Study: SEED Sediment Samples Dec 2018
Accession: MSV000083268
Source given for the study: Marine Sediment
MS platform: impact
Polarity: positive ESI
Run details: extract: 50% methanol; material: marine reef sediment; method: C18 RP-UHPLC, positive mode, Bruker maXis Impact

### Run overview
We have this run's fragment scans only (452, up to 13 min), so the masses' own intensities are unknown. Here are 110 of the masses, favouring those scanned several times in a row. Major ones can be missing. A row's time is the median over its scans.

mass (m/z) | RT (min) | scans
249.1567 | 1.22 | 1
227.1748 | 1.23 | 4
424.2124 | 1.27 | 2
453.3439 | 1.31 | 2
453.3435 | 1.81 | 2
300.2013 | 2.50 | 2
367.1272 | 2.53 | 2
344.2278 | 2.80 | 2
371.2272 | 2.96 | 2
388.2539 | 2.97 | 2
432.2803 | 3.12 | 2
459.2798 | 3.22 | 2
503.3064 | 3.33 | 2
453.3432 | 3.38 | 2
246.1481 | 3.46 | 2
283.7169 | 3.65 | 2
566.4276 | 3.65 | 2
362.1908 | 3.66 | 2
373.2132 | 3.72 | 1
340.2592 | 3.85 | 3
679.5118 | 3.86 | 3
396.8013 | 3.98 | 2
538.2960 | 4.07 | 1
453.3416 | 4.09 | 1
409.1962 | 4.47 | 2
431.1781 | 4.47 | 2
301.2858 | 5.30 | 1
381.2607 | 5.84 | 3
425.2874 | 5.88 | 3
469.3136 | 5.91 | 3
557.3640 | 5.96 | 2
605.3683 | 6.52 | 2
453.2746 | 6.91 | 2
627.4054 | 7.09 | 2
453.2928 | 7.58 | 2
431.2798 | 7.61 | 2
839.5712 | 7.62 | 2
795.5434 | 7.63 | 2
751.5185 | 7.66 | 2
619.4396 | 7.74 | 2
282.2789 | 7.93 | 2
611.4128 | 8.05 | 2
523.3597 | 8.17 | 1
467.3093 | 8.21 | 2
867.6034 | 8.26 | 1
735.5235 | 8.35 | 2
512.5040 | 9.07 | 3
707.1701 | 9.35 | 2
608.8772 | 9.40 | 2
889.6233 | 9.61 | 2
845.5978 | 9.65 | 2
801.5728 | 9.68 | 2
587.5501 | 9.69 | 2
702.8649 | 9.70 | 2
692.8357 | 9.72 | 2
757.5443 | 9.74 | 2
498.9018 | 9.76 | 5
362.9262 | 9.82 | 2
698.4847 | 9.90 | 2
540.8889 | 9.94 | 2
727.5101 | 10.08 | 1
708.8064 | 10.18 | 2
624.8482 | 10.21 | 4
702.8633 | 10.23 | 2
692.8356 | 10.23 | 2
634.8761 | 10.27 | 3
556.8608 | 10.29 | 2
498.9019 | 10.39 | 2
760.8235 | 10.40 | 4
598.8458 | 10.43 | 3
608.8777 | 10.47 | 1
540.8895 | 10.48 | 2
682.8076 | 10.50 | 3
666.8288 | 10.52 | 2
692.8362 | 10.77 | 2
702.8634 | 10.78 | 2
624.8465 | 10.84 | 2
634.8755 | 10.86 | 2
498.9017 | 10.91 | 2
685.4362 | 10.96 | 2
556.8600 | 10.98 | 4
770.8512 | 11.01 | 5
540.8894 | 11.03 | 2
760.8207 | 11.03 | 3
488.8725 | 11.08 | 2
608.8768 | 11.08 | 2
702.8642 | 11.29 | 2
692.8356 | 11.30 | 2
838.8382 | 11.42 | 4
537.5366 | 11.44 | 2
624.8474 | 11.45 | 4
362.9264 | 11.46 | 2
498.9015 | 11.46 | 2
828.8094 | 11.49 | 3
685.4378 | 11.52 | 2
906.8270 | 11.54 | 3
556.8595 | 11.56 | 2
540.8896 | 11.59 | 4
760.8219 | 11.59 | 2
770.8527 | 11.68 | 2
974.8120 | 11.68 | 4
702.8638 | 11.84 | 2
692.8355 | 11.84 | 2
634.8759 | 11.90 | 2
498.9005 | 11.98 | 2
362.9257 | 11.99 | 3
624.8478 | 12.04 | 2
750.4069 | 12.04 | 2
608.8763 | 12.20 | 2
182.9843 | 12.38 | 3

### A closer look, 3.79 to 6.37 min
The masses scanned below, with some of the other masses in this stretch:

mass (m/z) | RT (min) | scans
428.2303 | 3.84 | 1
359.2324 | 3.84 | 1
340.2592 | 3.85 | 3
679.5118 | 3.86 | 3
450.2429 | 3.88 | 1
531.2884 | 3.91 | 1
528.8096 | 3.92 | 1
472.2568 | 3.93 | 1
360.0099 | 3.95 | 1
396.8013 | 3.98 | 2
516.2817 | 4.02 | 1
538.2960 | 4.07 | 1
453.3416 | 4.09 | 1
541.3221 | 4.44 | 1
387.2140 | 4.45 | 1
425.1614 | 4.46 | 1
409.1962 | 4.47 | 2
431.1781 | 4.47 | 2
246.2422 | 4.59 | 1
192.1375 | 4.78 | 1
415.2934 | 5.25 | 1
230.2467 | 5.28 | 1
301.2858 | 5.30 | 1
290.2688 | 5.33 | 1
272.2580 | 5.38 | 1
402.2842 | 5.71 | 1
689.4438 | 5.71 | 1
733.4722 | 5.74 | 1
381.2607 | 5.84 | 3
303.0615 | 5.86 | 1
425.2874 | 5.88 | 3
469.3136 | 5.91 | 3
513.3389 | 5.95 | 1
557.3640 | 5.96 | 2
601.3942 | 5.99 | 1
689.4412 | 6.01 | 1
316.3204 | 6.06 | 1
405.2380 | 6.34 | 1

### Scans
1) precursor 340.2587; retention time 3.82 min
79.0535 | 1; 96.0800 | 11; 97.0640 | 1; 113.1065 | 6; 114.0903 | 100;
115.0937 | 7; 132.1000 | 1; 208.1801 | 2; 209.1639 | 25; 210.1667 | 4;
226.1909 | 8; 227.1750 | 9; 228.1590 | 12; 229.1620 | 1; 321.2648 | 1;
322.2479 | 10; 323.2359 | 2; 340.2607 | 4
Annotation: Assigned product ions: 209.1639 C12H21N2O+, 114.0903 C6H12NO+. C18H34N3O3+; most likely C18H33N3O3 as [M+H]+. No structure assigned. (p = 0.86).
Possible structures for C18H33N3O3 [M+H]+ (probability):
  O=C1CCCCCNC(=O)CCCCCNC(=O)CCCCCN1 (25%)
  something else (75%)

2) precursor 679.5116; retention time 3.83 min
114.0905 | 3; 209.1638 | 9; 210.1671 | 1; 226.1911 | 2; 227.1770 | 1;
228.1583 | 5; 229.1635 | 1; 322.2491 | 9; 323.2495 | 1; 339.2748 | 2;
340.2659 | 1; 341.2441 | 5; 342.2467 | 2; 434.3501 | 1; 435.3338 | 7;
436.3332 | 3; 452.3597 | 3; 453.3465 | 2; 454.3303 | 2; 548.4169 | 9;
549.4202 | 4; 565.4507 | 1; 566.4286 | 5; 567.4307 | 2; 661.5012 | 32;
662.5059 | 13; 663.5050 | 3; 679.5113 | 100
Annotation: Neutral losses: H2O to 661.5012. Assigned product ions: 661.5012 C36H65N6O5+, 548.4169 C30H54N5O4+, 322.2491 C18H32N3O2+, 228.1583 C12H22NO3+, 209.1638 C12H21N2O+, 114.0905 C6H12NO+. Tentatively O=C1CCCCCNC(=O)CCCCCNC(=O)CCCCCNC(=O)CCCCCNC(=O)CCCCCNC(=O)CCCCCN1 (C36H66N6O6, [M+H]+). (p = 0.59).
Possible structures for C36H66N6O6 [M+H]+ (probability):
  O=C1CCCCCNC(=O)CCCCCNC(=O)CCCCCNC(=O)CCCCCNC(=O)CCCCCNC(=O)CCCCCN1 (59%)
  something else (41%)

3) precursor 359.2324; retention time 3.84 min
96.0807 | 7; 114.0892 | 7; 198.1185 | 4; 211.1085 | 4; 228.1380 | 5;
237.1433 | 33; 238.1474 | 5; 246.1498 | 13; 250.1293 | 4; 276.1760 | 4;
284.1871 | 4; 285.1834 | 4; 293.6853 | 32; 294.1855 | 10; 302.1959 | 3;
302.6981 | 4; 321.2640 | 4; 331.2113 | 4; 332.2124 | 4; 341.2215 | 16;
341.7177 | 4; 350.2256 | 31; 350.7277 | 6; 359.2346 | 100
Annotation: Neutral losses: H2O to 341.2215.

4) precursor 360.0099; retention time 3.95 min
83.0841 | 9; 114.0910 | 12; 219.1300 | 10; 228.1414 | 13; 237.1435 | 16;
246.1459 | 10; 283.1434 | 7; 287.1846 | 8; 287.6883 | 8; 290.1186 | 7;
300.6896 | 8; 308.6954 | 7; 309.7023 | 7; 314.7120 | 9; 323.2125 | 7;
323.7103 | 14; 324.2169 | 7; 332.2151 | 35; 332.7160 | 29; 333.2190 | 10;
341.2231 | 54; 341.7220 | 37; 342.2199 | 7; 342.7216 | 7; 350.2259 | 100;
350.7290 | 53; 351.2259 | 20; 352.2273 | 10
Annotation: Not annotated.

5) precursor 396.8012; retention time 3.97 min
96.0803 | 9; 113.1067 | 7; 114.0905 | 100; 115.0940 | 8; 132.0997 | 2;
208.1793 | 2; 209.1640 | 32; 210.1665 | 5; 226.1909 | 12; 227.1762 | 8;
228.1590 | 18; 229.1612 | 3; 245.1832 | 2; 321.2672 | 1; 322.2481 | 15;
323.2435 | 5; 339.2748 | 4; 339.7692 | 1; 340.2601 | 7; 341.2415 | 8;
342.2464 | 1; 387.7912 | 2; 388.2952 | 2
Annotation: Unassigned.

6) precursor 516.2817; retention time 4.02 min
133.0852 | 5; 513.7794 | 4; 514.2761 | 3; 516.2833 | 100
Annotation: Tentative composition C22H46NO10S+. This scan alone may not settle the call.

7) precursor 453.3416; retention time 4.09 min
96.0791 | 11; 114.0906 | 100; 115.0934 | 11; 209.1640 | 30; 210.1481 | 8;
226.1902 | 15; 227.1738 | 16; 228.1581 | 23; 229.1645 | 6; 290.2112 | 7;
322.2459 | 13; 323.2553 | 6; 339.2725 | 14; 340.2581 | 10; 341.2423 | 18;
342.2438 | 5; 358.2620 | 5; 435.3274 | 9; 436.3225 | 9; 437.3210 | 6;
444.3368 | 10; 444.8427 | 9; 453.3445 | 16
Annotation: [M+H]+ of C24H44N4O4; a weak lead is O=C1CCCCCNC(=O)CCCCCNC(=O)CCCCCNC(=O)CCCCCN1 or something close to it. (p = 0.52).
Possible structures for C24H44N4O4 [M+H]+ (probability):
  O=C1CCCCCNC(=O)CCCCCNC(=O)CCCCCNC(=O)CCCCCN1 (43%)
  something else (57%)

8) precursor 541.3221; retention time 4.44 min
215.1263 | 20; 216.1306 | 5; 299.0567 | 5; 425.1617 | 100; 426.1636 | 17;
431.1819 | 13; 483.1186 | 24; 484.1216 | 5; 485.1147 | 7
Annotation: Composition C25H49O12+; not identified further. This scan alone may not settle the call. Much of the strong signal is not assigned to this ion.

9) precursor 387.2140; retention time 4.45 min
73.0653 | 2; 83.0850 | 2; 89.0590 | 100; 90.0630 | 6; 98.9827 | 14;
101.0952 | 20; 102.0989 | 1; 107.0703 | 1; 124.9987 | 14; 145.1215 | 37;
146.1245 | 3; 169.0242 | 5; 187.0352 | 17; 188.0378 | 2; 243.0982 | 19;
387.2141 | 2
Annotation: [M+H]+ of C16H35O8P, probably bis[2-(2-butoxyethoxy)ethyl] hydrogen phosphate, CCCCOCCOCCOP(=O)(O)OCCOCCOCCCC. (p = 0.70). Likely class: Organic phosphoric acids and derivatives.
Possible structures for C16H35O8P [M+H]+ (probability):
  bis[2-(2-butoxyethoxy)ethyl] hydrogen phosphate, CCCCOCCOCCOP(=O)(O)OCCOCCOCCCC (70%)
  something else (30%)

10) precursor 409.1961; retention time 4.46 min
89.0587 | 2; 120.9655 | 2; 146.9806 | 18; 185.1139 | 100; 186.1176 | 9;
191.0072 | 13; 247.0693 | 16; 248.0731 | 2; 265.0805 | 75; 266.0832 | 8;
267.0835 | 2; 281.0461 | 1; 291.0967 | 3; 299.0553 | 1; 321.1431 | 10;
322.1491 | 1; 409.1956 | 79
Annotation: Elutes with scan 9, and the two masses fit one molecule, C16H35O8P, as [M+H]+ there and [M+Na]+ here. Tentatively bis[2-(2-butoxyethoxy)ethyl] hydrogen phosphate, CCCCOCCOCCOP(=O)(O)OCCOCCOCCCC (C16H35O8P, [M+Na]+). (p = 0.69).
Possible structures for C16H35O8P [M+Na]+ (probability):
  bis[2-(2-butoxyethoxy)ethyl] hydrogen phosphate, CCCCOCCOCCOP(=O)(O)OCCOCCOCCCC (69%)
  something else (31%)

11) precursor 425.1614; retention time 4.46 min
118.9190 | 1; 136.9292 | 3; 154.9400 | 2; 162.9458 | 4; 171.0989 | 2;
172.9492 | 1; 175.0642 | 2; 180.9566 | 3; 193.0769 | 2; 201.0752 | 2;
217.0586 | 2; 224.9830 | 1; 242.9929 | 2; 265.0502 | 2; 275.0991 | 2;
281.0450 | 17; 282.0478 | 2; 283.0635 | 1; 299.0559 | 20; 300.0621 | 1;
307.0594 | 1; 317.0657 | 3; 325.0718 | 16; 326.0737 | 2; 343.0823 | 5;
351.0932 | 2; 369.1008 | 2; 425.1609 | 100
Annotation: Likely metal adduct ion. (p = 0.51)

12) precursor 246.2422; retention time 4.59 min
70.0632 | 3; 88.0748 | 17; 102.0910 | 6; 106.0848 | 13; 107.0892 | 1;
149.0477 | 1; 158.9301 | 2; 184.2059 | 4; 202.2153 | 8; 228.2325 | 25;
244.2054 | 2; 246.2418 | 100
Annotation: Composition C14H32NO2+; not identified further. This scan alone may not settle the call. (p = 0.97)

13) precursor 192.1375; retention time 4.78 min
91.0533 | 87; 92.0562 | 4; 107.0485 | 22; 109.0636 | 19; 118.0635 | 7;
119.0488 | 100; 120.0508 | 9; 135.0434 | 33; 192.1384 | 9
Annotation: Tentative composition C12H18NO+. This scan alone may not settle the call. (p = 0.68)

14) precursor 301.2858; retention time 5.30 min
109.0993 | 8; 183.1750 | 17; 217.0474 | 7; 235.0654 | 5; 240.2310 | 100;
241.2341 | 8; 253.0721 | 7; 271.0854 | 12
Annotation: [M+H]+ of C17H36N2O2; probably lauramidopropyl dimethylamine oxide, CCCCCCCCCCCC(=O)NCCC[N+](C)(C)[O-] or a near isomer. (p = 0.74)

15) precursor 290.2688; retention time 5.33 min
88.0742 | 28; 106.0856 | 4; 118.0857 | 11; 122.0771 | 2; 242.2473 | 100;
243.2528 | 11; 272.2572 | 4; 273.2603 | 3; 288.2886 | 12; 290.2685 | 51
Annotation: Tentative composition C16H36NO3+. (p = 0.50).
Possible structures for C16H36NO3 [M]+ (probability):
  dodecyl-hydroxy-bis(2-hydroxyethyl)azanium, CCCCCCCCCCCC[N+](O)(CCO)CCO (43%)
  something else (57%)

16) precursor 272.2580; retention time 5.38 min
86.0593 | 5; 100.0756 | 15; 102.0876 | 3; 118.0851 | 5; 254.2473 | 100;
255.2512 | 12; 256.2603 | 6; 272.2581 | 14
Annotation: Neutral losses: H2O to 254.2473. Fragment formulas: 254.2473 C16H32NO+, 100.0756 C5H10NO+, 86.0593 C4H8NO+. C16H34NO2+; most likely C16H33NO2 as [M+H]+. No structure assigned. (p = 0.81).
Possible structures for C16H33NO2 [M+H]+ (probability):
  CCCCCCCCCCCCN1CCOC(O)C1 (in silico) (11%)
  something else (89%)

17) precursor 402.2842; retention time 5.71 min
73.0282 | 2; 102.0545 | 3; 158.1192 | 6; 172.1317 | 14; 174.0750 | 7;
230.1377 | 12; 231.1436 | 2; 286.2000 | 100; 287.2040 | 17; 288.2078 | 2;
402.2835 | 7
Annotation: Fragments: 286.2000 C15H28NO4+, 230.1377 C11H20NO4+, 174.0750 C7H12NO4+. Tentatively butyl 3-[bis(3-butoxy-3-oxopropyl)amino]propanoate, CCCCOC(=O)CCN(CCC(=O)OCCCC)CCC(=O)OCCCC (C21H39NO6, [M+H]+). (p = 0.54).
Possible structures for C21H39NO6 [M+H]+ (probability):
  butyl 3-[bis(3-butoxy-3-oxopropyl)amino]propanoate, CCCCOC(=O)CCN(CCC(=O)OCCCC)CCC(=O)OCCCC (54%)
  CC(C)COC(=O)CCN(CCC(=O)OCC(C)C)CCC(=O)OCC(C)C (9%)
  something else (37%)

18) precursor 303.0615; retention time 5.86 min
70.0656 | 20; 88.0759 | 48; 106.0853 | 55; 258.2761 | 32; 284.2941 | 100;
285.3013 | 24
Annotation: Unknown.

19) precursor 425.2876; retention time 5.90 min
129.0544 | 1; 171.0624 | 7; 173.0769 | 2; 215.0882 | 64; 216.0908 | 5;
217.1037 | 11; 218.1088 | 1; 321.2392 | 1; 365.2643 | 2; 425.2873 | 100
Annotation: C22H42NaO6+; most likely C22H42O6 as [M+Na]+. No structure assigned. (p = 0.76)

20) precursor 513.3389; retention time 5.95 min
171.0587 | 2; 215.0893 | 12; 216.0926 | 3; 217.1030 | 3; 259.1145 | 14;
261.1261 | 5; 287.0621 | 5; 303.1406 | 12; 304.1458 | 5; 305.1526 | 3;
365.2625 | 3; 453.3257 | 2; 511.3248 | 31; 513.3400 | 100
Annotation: Tentative composition C26H50NaO8+.

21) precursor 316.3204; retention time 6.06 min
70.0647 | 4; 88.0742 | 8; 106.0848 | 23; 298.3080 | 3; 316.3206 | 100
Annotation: Composition C19H42NO2+; not identified further. This scan alone may not settle the call.

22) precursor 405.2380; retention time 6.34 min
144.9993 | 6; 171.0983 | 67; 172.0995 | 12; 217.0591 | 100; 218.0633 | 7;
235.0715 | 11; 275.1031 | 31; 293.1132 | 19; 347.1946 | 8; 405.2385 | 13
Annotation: Fragments: 347.1946 C15H33NaO5P+, 293.1132 C10H23NaO6P+, 217.0591 C7H15NaO4P+, 171.0983 C7H16NaO3+. C18H39NaO6P+; most likely C18H39O6P as [M+Na]+. No structure assigned. (p = 0.78)

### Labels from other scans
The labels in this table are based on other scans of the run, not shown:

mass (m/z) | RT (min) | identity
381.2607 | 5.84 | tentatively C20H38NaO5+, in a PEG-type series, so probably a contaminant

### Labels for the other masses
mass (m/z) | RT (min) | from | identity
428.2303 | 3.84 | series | probably a PEG-type polymer or detergent, one of a series 44.026 Da apart in neutral mass
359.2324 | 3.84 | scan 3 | no label
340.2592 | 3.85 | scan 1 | probably C18H33N3O3 [M+H]+
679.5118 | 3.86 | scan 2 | tentatively O=C1CCCCCNC(=O)CCCCCNC(=O)CCCCCNC(=O)CCCCCNC(=O)CCCCCNC(=O)CCCCCN1, C36H66N6O6 [M+H]+, usually a lab contaminant
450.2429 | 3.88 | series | probably a PEG-type polymer or detergent, one of a series 44.026 Da apart in neutral mass
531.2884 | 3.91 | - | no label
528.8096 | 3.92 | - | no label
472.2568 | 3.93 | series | probably a PEG-type polymer or detergent, one of a series 44.026 Da apart in neutral mass
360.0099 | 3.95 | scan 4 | no label
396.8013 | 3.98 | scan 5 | no label
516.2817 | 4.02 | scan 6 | tentatively C22H46NO10S+
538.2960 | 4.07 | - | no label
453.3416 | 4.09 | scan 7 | tentatively O=C1CCCCCNC(=O)CCCCCNC(=O)CCCCCNC(=O)CCCCCN1 or an isomer, C24H44N4O4 [M+H]+, usually a lab contaminant
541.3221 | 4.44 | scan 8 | probably C25H49O12+ (the spectrum may be mixed)
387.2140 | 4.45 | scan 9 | likely bis[2-(2-butoxyethoxy)ethyl] hydrogen phosphate, C16H35O8P [M+H]+, usually a lab contaminant
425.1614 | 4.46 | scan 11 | probably a metal adduct ion
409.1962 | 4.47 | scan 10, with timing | probably [M+Na]+ of the molecule that gives 387.2140 (C16H35O8P), usually a lab contaminant
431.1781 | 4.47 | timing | probably [M+2Na-H]+ of the molecule that gives 387.2140 (C16H35O8P), usually a lab contaminant
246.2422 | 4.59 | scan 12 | probably C14H32NO2+
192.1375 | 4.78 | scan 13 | tentatively C12H18NO+
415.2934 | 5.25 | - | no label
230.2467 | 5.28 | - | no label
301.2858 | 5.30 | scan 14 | likely lauramidopropyl dimethylamine oxide or an isomer, C17H36N2O2 [M+H]+, usually a lab contaminant
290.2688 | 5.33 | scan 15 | tentatively C16H36NO3+
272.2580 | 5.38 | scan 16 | probably C16H33NO2 [M+H]+
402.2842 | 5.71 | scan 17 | tentatively butyl 3-[bis(3-butoxy-3-oxopropyl)amino]propanoate, C21H39NO6 [M+H]+, usually a lab contaminant
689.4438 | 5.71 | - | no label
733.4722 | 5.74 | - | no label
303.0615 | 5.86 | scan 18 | no label
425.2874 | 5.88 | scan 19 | probably C22H42O6 [M+Na]+, in a PEG-type series, so probably a contaminant
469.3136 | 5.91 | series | probably a PEG-type polymer or detergent, one of a series 44.026 Da apart in neutral mass
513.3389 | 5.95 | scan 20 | tentatively C26H50NaO8+, in a PEG-type series, so probably a contaminant
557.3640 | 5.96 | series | probably a PEG-type polymer or detergent, one of a series 44.026 Da apart in neutral mass
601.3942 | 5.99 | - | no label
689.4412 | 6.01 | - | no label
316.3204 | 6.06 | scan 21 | probably C19H42NO2+
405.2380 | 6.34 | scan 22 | probably C18H39O6P [M+Na]+

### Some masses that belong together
- At 4.45 min, 3 masses probably come from one molecule, likely bis[2-(2-butoxyethoxy)ethyl] hydrogen phosphate (C16H35O8P), usually a lab contaminant: 387.2140 [M+H]+, 409.1962 [M+Na]+ and 431.1781 [M+2Na-H]+.